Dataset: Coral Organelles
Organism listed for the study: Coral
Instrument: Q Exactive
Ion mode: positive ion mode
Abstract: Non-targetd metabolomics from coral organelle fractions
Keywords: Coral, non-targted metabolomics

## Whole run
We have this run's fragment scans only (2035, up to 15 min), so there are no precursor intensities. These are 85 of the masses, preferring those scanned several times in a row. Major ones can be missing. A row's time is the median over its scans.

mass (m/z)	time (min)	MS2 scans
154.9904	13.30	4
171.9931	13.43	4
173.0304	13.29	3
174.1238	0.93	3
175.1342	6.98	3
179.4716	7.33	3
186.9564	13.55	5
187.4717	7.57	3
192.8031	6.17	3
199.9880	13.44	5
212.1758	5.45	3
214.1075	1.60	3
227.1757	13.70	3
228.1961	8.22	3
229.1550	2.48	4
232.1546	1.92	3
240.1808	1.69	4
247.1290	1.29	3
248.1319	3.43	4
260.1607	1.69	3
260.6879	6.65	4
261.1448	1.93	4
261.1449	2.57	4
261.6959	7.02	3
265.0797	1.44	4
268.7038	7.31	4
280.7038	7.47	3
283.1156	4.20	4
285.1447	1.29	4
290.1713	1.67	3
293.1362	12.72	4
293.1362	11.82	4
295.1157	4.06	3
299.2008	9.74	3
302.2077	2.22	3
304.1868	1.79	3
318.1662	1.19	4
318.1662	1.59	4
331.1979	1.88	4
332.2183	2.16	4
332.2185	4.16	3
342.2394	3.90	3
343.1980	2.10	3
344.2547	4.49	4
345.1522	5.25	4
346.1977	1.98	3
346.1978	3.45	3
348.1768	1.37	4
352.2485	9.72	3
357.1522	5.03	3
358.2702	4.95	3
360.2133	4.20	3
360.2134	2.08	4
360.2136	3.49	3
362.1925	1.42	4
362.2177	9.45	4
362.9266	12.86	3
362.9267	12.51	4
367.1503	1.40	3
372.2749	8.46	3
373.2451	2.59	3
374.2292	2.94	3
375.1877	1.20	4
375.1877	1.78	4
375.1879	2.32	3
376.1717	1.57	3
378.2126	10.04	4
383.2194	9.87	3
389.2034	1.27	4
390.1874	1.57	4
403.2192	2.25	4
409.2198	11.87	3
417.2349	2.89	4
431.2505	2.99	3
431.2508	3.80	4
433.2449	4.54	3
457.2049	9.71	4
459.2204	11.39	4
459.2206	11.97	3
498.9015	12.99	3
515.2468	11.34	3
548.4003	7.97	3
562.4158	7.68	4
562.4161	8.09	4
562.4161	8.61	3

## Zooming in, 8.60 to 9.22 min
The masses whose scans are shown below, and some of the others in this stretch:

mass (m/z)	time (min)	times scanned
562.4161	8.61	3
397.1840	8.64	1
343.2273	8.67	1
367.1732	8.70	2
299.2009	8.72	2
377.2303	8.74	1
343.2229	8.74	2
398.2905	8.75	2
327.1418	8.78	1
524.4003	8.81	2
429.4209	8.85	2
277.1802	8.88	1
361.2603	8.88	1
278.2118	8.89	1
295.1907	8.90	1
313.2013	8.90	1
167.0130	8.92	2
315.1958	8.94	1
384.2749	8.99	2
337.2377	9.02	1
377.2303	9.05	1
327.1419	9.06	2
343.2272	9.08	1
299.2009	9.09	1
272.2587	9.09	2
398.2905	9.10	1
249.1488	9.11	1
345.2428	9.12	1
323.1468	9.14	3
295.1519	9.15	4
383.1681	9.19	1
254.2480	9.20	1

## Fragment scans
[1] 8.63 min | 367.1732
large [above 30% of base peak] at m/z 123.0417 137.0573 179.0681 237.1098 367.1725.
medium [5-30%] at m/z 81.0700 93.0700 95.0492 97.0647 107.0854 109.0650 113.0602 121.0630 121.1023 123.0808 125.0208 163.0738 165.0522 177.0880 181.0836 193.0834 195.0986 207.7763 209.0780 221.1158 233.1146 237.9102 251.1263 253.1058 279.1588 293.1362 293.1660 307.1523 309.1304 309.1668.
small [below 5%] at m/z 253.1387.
C17H28NaO7+; most likely C17H28O7 as [M+Na]+. No structure assigned.
Fragment ions:
  367.1725: precursor
  309.1668: C15H26NaO5+ (loss of C2H2O2)
  309.1304: C14H22NaO6+ (loss of C3H6O)
  307.1523: C15H24NaO5+ (loss of C2H4O2)
  293.1362: C14H22NaO5+ (loss of C3H6O2)
  279.1588: C16H23O4+
  253.1058: C11H18NaO5+ (loss of C6H10O2)
  251.1263: C12H20NaO4+ (loss of C5H8O3)
  237.1098: C11H18NaO4+ (loss of C6H10O3)
  233.1146: C12H18NaO3+ (loss of C5H10O4)
  221.1158: C11H18NaO3+ (loss of C6H10O4)
  209.0780: C9H14NaO4+ (loss of C8H14O3)
  195.0986: C9H16NaO3+ (loss of C8H12O4)
  193.0834: C9H14NaO3+ (loss of C8H14O4)
  181.0836: C8H14NaO3+ (loss of C9H14O4)
  179.0681: C8H12NaO3+ (loss of C9H16O4)
  177.0880: C9H14NaO2+ (loss of C8H14O5)
  165.0522: C7H10NaO3+
  163.0738: C8H12NaO2+
  137.0573: C6H10NaO2+
  125.0208: C4H6NaO3+
  123.0808: C8H11O+
  123.0417: C5H8NaO2+
  121.1023: C9H13+
  121.0630: C6H10NaO+
  113.0602: C6H9O2+
  109.0650: C7H9O+
  107.0854: C8H11+
  97.0647: C6H9O+
  95.0492: C6H7O+
  93.0700: C7H9+
  81.0700: C6H9+

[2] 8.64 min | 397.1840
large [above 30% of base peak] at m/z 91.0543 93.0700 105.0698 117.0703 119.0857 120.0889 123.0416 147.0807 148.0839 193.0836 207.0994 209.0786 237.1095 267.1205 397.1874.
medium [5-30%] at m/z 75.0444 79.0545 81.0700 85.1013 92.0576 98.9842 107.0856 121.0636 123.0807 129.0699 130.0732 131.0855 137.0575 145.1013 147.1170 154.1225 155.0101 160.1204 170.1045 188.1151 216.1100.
Low-mass fragments fit 154.1225 C9H16NO+, 147.1170 C11H15+, 145.1013 C11H13+, 131.0855 C10H11+, 129.0699 C10H9+, 123.0807 C8H11O+, 119.0857 C9H11+, 117.0703 C9H9+, 107.0856 C8H11+, 105.0698 C8H9+, 93.0700 C7H9+, 91.0543 C7H7+, 85.1013 C6H13+, 81.0700 C6H9+, 79.0545 C6H7+, 75.0444 C3H7O2+. Possible markers: 91.0543 (benzyl or tropylium).

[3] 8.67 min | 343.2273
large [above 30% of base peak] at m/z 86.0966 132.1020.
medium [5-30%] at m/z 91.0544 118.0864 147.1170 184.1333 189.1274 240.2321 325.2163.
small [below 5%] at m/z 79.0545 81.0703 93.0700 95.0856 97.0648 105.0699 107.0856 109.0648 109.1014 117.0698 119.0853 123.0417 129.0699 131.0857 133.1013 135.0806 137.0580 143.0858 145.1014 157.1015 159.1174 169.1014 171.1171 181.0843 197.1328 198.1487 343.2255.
Low-mass fragments fit 147.1170 C11H15+, 132.1020 C6H14NO2+, 118.0864 C5H12NO2+, 91.0544 C7H7+, 86.0966 C5H12N+. Possible markers: 86.0966 (leucine or isoleucine immonium).

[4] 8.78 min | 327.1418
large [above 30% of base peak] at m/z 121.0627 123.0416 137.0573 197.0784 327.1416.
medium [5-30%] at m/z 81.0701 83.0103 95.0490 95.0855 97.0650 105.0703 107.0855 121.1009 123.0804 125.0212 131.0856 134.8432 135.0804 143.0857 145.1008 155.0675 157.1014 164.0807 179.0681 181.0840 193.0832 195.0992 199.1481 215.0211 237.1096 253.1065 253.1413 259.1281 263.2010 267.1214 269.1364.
C14H24NaO7+; most likely C14H24O7 as [M+Na]+. No structure assigned.
Fragment ions:
  327.1416: precursor
  269.1364: C12H22NaO5+ (loss of C2H2O2)
  267.1214: C12H20NaO5+ (loss of C2H4O2)
  253.1413: C12H22NaO4+ (loss of C2H2O3)
  253.1065: C13H17O5+
  237.1096: C11H18NaO4+ (loss of C3H6O3)
  197.0784: C8H14NaO4+ (loss of C6H10O3)
  195.0992: C9H16NaO3+ (loss of C5H8O4)
  193.0832: C9H14NaO3+ (loss of C5H10O4)
  181.0840: C8H14NaO3+ (loss of C6H10O4)
  179.0681: C8H12NaO3+ (loss of C6H12O4)
  157.1014: C12H13+
  155.0675: C6H12NaO3+ (loss of C8H12O4)
  145.1008: C11H13+
  143.0857: C11H11+
  137.0573: C6H10NaO2+ (loss of C8H14O5)
  135.0804: C9H11O+
  131.0856: C10H11+
  125.0212: C4H6NaO3+
  123.0804: C8H11O+
  123.0416: C5H8NaO2+
  121.1009: C9H13+
  121.0627: C6H10NaO+
  107.0855: C8H11+
  105.0703: C8H9+
  97.0650: C6H9O+
  95.0855: C7H11+
  95.0490: C6H7O+
  83.0103: C2H4NaO2+
  81.0701: C6H9+

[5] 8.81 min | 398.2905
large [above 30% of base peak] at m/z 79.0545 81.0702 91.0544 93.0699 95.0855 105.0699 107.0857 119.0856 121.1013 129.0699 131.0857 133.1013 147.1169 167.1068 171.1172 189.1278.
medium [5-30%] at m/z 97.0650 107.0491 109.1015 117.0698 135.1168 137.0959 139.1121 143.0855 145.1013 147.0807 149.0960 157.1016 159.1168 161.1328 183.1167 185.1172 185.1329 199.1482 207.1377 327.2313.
C22H40NO5+; most likely C22H36O5 as [M+NH4]+. No structure assigned.
Fragment ions:
  327.2313: C22H31O2+
  207.1377: C13H19O2+ (loss of C9H21NO3)
  199.1482: C15H19+
  189.1278: C13H17O+
  185.1329: C14H17+
  185.1172: C10H17O3+
  183.1167: C14H15+
  171.1172: C13H15+
  167.1068: C10H15O2+
  161.1328: C12H17+
  159.1168: C12H15+
  157.1016: C12H13+
  149.0960: C10H13O+
  147.1169: C11H15+
  147.0807: C10H11O+
  145.1013: C11H13+
  143.0855: C11H11+
  139.1121: C9H15O+
  137.0959: C9H13O+
  135.1168: C10H15+
  133.1013: C10H13+
  131.0857: C10H11+
  129.0699: C10H9+
  121.1013: C9H13+
  119.0856: C9H11+
  117.0698: C9H9+
  109.1015: C8H13+
  107.0857: C8H11+
  107.0491: C7H7O+
  105.0699: C8H9+
  97.0650: C6H9O+
  95.0855: C7H11+
  93.0699: C7H9+
  91.0544: C7H7+
  81.0702: C6H9+
  79.0545: C6H7+

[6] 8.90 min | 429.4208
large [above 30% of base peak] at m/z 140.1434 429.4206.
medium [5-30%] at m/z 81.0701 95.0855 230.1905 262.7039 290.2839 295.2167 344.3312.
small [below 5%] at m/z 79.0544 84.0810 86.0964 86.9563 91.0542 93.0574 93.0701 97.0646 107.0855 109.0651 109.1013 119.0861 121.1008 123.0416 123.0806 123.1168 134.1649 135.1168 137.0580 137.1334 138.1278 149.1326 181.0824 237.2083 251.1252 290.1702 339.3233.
[M+H]+ of C29H52N2; a weak lead is CC(C)=CCNCCCCN(CC=C(C)C)CC1C(C)=CCC2C(C)(C)CCCC12C or something close to it.
Fragment ions:
  429.4206: precursor
  344.3312: C24H42N+ (loss of C5H11N)
  290.2839: C20H36N+ (loss of C9H17N)
  230.1905: C16H24N+ (loss of C13H29N)
  149.1326: C11H17+
  140.1434: C9H18N+
  109.1013: C8H13+
  95.0855: C7H11+
  81.0701: C6H9+
Structure candidates for C29H52N2 [M+H]+, most likely first:
  33% CC(C)=CCNCCCCN(CC=C(C)C)CC1C(C)=CCC2C(C)(C)CCCC12C
  67% other

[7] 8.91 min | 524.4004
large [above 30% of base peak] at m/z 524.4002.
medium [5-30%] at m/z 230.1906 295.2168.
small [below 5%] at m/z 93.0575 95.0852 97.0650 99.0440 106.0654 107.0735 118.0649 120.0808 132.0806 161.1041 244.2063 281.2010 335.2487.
Tentative composition C36H50N3+. Class: Pyridines and derivatives.
Fragment ions:
  524.4002: precursor
  335.2487: C23H31N2+ (loss of C13H19N)
  295.2168: C20H27N2+
  244.2063: C17H26N+
  230.1906: C16H24N+
  118.0649: C8H8N+
  106.0654: C7H8N+
Structure candidates for C36H50N3 [M]+, most likely first:
  12% C(=CCc1cccnc1)CCCCCCCC[n+]1cccc(CCCCCCC=CCCc2cccnc2)c1
  88% other

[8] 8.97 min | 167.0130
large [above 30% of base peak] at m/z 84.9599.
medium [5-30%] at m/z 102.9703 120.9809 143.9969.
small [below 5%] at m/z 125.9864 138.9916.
Reads as inorganic or metal-containing ion.

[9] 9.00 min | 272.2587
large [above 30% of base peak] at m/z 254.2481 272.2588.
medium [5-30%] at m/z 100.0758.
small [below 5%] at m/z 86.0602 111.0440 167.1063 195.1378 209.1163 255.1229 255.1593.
C16H34NO2+; most likely C16H33NO2 as [M+H]+. No structure assigned.
Fragment ions:
  272.2588: precursor
  254.2481: C16H32NO+ (loss of H2O)
  100.0758: C5H10NO+ (loss of C11H24O)
  86.0602: C4H8NO+ (loss of C12H26O)
Structure candidates for C16H33NO2 [M+H]+, most likely first:
  11% CCCCCCCCCCCCN1CCOC(O)C1 (in silico)
  89% other

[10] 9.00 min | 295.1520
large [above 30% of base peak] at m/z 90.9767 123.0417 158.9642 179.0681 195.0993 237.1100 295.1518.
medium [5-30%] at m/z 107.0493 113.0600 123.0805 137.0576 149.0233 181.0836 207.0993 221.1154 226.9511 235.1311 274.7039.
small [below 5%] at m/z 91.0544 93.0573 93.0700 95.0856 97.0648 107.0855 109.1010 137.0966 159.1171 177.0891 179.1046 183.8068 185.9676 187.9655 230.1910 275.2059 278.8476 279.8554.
Tentative composition C14H24NaO5+.
Fragment ions:
  295.1518: precursor
  237.1100: C11H18NaO4+ (loss of C3H6O)
  235.1311: C12H20NaO3+ (loss of C2H4O2)
  221.1154: C11H18NaO3+ (loss of C3H6O2)
  207.0993: C10H16NaO3+ (loss of C4H8O2)
  195.0993: C9H16NaO3+ (loss of C5H8O2)
  181.0836: C8H14NaO3+ (loss of C6H10O2)
  179.0681: C8H12NaO3+ (loss of C6H12O2)
  177.0891: C9H14NaO2+ (loss of C5H10O3)
  159.1171: C12H15+
  137.0576: C6H10NaO2+ (loss of C8H14O3)
  123.0805: C8H11O+ (loss of C6H13NaO4)
  123.0417: C5H8NaO2+ (loss of C9H16O3)
  113.0600: C6H9O2+ (loss of C8H15NaO3)
  109.1010: C8H13+ (loss of C6H11NaO5)
  107.0855: C8H11+ (loss of C6H13NaO5)
  107.0493: C7H7O+
  97.0648: C6H9O+ (loss of C8H15NaO4)
  95.0856: C7H11+

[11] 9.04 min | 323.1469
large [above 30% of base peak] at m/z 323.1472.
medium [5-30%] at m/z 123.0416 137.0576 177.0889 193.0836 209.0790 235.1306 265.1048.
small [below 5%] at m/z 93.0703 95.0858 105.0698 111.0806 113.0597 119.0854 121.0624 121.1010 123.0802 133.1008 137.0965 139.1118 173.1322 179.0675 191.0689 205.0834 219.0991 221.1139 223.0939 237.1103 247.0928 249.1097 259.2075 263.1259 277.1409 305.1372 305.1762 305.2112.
C15H24NaO6+; most likely C15H24O6 as [M+Na]+. No structure assigned.
Fragment ions:
  323.1472: precursor
  305.1372: C15H22NaO5+ (loss of H2O)
  277.1409: C14H22NaO4+ (loss of CH2O2)
  265.1048: C12H18NaO5+ (loss of C3H6O)
  263.1259: C13H20NaO4+ (loss of C2H4O2)
  249.1097: C12H18NaO4+ (loss of C3H6O2)
  237.1103: C11H18NaO4+ (loss of C4H6O2)
  235.1306: C12H20NaO3+ (loss of C3H4O3)
  223.0939: C10H16NaO4+ (loss of C5H8O2)
  219.0991: C11H16NaO3+ (loss of C4H8O3)
  209.0790: C9H14NaO4+ (loss of C6H10O2)
  205.0834: C10H14NaO3+ (loss of C5H10O3)
  193.0836: C9H14NaO3+ (loss of C6H10O3)
  191.0689: C9H12NaO3+ (loss of C6H12O3)
  179.0675: C8H12NaO3+ (loss of C7H12O3)
  177.0889: C9H14NaO2+ (loss of C6H10O4)
  173.1322: C13H17+
  139.1118: C9H15O+ (loss of C6H9NaO5)
  137.0965: C9H13O+ (loss of C6H11NaO5)
  137.0576: C6H10NaO2+ (loss of C9H14O4)
  133.1008: C10H13+ (loss of C5H11NaO6)
  123.0802: C8H11O+
  123.0416: C5H8NaO2+
  121.1010: C9H13+
  121.0624: C6H10NaO+
  119.0854: C9H11+
  113.0597: C6H9O2+
  111.0806: C7H11O+
  105.0698: C8H9+
  95.0858: C7H11+
  93.0703: C7H9+

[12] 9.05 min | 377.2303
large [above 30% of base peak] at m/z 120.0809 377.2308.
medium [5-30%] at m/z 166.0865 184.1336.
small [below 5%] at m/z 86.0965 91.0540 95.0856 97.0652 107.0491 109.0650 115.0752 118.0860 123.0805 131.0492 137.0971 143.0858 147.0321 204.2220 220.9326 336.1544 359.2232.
Low-mass fragments fit 166.0865 C9H12NO2+, 123.0805 C8H11O+, 120.0809 C8H10N+, 118.0860 C5H12NO2+, 97.0652 C6H9O+, 95.0856 C7H11+, 86.0965 C5H12N+. Possible markers: 120.0809 (phenylalanine immonium).

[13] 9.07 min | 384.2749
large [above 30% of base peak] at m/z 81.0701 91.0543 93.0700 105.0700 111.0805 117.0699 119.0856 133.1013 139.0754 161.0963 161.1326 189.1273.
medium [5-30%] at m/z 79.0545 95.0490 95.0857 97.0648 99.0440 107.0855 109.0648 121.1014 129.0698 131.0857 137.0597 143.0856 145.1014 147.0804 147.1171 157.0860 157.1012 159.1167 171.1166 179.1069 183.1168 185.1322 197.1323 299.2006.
Ion formula C21H38NO5+; adduct and structure open.
Fragment ions:
  299.2006: C20H27O2+
  197.1323: C15H17+
  189.1273: C13H17O+
  185.1322: C14H17+
  183.1168: C14H15+
  179.1069: C11H15O2+
  171.1166: C13H15+
  161.1326: C12H17+
  161.0963: C11H13O+
  159.1167: C12H15+
  157.1012: C12H13+
  157.0860: C8H13O3+
  147.1171: C11H15+
  147.0804: C10H11O+
  145.1014: C11H13+
  143.0856: C11H11+
  139.0754: C8H11O2+
  137.0597: C8H9O2+
  133.1013: C10H13+
  131.0857: C10H11+
  129.0698: C10H9+
  121.1014: C9H13+
  119.0856: C9H11+
  117.0699: C9H9+
  111.0805: C7H11O+
  109.0648: C7H9O+
  107.0855: C8H11+
  105.0700: C8H9+
  99.0440: C5H7O2+
  97.0648: C6H9O+
  95.0857: C7H11+
  95.0490: C6H7O+
  93.0700: C7H9+
  91.0543: C7H7+
  81.0701: C6H9+
  79.0545: C6H7+

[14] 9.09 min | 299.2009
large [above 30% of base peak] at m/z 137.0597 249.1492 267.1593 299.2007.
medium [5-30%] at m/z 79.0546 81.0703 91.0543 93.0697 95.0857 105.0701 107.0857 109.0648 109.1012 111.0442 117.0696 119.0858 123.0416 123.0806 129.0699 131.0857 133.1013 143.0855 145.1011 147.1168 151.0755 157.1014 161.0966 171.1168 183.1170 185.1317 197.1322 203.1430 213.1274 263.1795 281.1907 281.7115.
Ion formula C20H27O2+; adduct and structure open.
Fragment ions:
  299.2007: precursor
  281.1907: C20H25O+ (loss of H2O)
  263.1795: C20H23+ (loss of 2 H2O)
  213.1274: C15H17O+ (loss of C5H10O)
  203.1430: C14H19O+ (loss of C6H8O)
  197.1322: C15H17+ (loss of C5H10O2)
  185.1317: C14H17+ (loss of C6H10O2)
  183.1170: C14H15+ (loss of C6H12O2)
  171.1168: C13H15+ (loss of C7H12O2)
  161.0966: C11H13O+ (loss of C9H14O)
  157.1014: C12H13+ (loss of C8H14O2)
  151.0755: C9H11O2+ (loss of C11H16)
  147.1168: C11H15+ (loss of C9H12O2)
  145.1011: C11H13+ (loss of C9H14O2)
  143.0855: C11H11+ (loss of C9H16O2)
  137.0597: C8H9O2+ (loss of C12H18)
  133.1013: C10H13+ (loss of C10H14O2)
  131.0857: C10H11+ (loss of C10H16O2)
  129.0699: C10H9+ (loss of C10H18O2)
  123.0806: C8H11O+ (loss of C12H16O)
  119.0858: C9H11+ (loss of C11H16O2)
  117.0696: C9H9+ (loss of C11H18O2)
  111.0442: C6H7O2+ (loss of C14H20)
  109.1012: C8H13+ (loss of C12H14O2)
  109.0648: C7H9O+ (loss of C13H18O)
  107.0857: C8H11+ (loss of C12H16O2)
  105.0701: C8H9+ (loss of C12H18O2)
  95.0857: C7H11+
  93.0697: C7H9+
  91.0543: C7H7+
  81.0703: C6H9+
  79.0546: C6H7+

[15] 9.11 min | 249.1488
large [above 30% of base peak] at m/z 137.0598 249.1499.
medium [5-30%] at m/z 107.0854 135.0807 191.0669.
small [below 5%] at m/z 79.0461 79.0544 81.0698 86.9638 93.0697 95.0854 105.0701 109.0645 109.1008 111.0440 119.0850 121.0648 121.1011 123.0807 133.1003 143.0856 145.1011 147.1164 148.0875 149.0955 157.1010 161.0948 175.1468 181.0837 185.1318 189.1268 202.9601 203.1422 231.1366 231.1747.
C15H21O3+; most likely C15H20O3 as [M+H]+. No structure assigned. Class: Prenol lipids.
Fragment ions:
  249.1499: precursor
  203.1422: C14H19O+ (loss of CH2O2)
  189.1268: C13H17O+ (loss of C2H4O2)
  185.1318: C14H17+ (loss of CH2O2 + H2O)
  157.1010: C12H13+ (loss of C3H8O3)
  149.0955: C10H13O+ (loss of C5H8O2)
  148.0875: C10H12O+•
  147.1164: C11H15+ (loss of C4H6O3)
  145.1011: C11H13+ (loss of C4H8O3)
  143.0856: C11H11+ (loss of C4H10O3)
  137.0598: C8H9O2+ (loss of C7H12O)
  135.0807: C9H11O+ (loss of C6H10O2)
  123.0807: C8H11O+ (loss of C7H10O2)
  121.1011: C9H13+ (loss of C6H8O3)
  121.0648: C8H9O+ (loss of C7H12O2)
  119.0850: C9H11+ (loss of C6H10O3)
  111.0440: C6H7O2+ (loss of C9H14O)
  109.1008: C8H13+ (loss of C7H8O3)
  109.0645: C7H9O+ (loss of C8H12O2)
  107.0854: C8H11+ (loss of C7H10O3)
  105.0701: C8H9+ (loss of C7H12O3)
  95.0854: C7H11+ (loss of C8H10O3)
  93.0697: C7H9+ (loss of C8H12O3)
  81.0698: C6H9+ (loss of C9H12O3)
  79.0544: C6H7+ (loss of C9H14O3)

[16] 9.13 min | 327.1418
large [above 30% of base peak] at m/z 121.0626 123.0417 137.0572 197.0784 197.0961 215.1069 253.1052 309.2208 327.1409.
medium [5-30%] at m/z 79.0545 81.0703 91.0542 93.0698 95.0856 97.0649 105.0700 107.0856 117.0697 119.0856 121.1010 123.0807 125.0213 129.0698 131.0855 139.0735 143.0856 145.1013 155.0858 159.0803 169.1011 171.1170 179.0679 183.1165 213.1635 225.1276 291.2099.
C14H24NaO7+; most likely C14H24O7 as [M+Na]+. No structure assigned. This scan alone may not settle the call.
Fragment ions:
  327.1409: precursor
  253.1052: C11H18NaO5+ (loss of C3H6O2)
  197.0784: C8H14NaO4+ (loss of C6H10O3)
  179.0679: C8H12NaO3+ (loss of C6H12O4)
  171.1170: C13H15+
  169.1011: C13H13+
  159.0803: C11H11O+
  155.0858: C12H11+
  145.1013: C11H13+
  143.0856: C11H11+
  139.0735: C6H12NaO2+ (loss of C8H12O5)
  137.0572: C6H10NaO2+ (loss of C8H14O5)
  131.0855: C10H11+
  129.0698: C10H9+
  125.0213: C4H6NaO3+
  123.0807: C8H11O+
  123.0417: C5H8NaO2+
  121.1010: C9H13+
  121.0626: C6H10NaO+
  119.0856: C9H11+
  117.0697: C9H9+
  107.0856: C8H11+
  105.0700: C8H9+
  97.0649: C6H9O+
  95.0856: C7H11+
  93.0698: C7H9+
  91.0542: C7H7+
  81.0703: C6H9+
  79.0545: C6H7+

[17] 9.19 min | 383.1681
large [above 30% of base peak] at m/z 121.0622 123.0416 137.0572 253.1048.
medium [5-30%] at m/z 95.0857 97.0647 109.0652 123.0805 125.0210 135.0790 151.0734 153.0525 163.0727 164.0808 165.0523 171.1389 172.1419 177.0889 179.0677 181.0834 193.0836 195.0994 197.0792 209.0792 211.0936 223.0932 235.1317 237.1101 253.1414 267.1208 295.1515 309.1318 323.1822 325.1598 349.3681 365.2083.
C17H28NaO8+; most likely C17H28O8 as [M+Na]+. No structure assigned.
Fragment ions:
  309.1318: C14H22NaO6+ (loss of C3H6O2)
  295.1515: C14H24NaO5+ (loss of C3H4O3)
  267.1208: C12H20NaO5+ (loss of C5H8O3)
  253.1414: C12H22NaO4+ (loss of C5H6O4)
  253.1048: C11H18NaO5+ (loss of C6H10O3)
  237.1101: C11H18NaO4+ (loss of C6H10O4)
  211.0936: C9H16NaO4+ (loss of C8H12O4)
  209.0792: C9H14NaO4+ (loss of C8H14O4)
  197.0792: C8H14NaO4+ (loss of C9H14O4)
  195.0994: C9H16NaO3+ (loss of C8H12O5)
  193.0836: C9H14NaO3+ (loss of C8H14O5)
  181.0834: C8H14NaO3+
  179.0677: C8H12NaO3+
  177.0889: C9H14NaO2+
  171.1389: C10H19O2+
  165.0523: C7H10NaO3+
  163.0727: C8H12NaO2+
  153.0525: C6H10NaO3+
  151.0734: C7H12NaO2+
  137.0572: C6H10NaO2+
  135.0790: C7H12NaO+
  125.0210: C4H6NaO3+
  123.0805: C8H11O+
  123.0416: C5H8NaO2+
  121.0622: C6H10NaO+
  109.0652: C7H9O+
  97.0647: C6H9O+
  95.0857: C7H11+

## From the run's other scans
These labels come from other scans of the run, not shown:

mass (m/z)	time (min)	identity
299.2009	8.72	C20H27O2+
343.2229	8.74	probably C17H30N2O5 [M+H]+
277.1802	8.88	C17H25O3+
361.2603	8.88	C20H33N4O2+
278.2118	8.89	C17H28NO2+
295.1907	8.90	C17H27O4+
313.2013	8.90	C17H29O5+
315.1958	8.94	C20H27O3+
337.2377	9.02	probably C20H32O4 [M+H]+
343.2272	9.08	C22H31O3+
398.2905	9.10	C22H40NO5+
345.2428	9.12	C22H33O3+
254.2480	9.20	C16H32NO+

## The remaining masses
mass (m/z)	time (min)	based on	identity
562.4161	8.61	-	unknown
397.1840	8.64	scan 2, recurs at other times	unknown (perhaps background, or a peak's tail)
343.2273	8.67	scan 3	unknown
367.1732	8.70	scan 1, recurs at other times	probably C17H28O7 [M+Na]+ (perhaps background, or a peak's tail)
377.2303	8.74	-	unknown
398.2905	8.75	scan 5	probably C22H36O5 [M+NH4]+
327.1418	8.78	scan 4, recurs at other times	probably C14H24O7 [M+Na]+ (perhaps background, or a peak's tail)
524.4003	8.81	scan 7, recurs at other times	tentatively C36H50N3+ (perhaps background, or a peak's tail)
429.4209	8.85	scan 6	tentatively CC(C)=CCNCCCCN(CC=C(C)C)CC1C(C)=CCC2C(C)(C)CCCC12C or an isomer, C29H52N2 [M+H]+
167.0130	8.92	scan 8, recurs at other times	probably an inorganic or metal-containing ion (perhaps background, or a peak's tail)
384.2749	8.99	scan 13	C21H38NO5+
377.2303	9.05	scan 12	unknown
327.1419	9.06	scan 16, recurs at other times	probably C14H24O7 [M+Na]+ (perhaps background, or a peak's tail)
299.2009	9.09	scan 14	C20H27O2+
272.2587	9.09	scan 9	probably C16H33NO2 [M+H]+
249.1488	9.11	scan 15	probably C15H20O3 [M+H]+
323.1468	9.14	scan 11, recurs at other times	probably C15H24O6 [M+Na]+ (perhaps background, or a peak's tail)
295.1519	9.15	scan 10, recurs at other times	tentatively C14H24NaO5+ (perhaps background, or a peak's tail)
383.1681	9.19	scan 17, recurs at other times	probably C17H28O8 [M+Na]+ (perhaps background, or a peak's tail)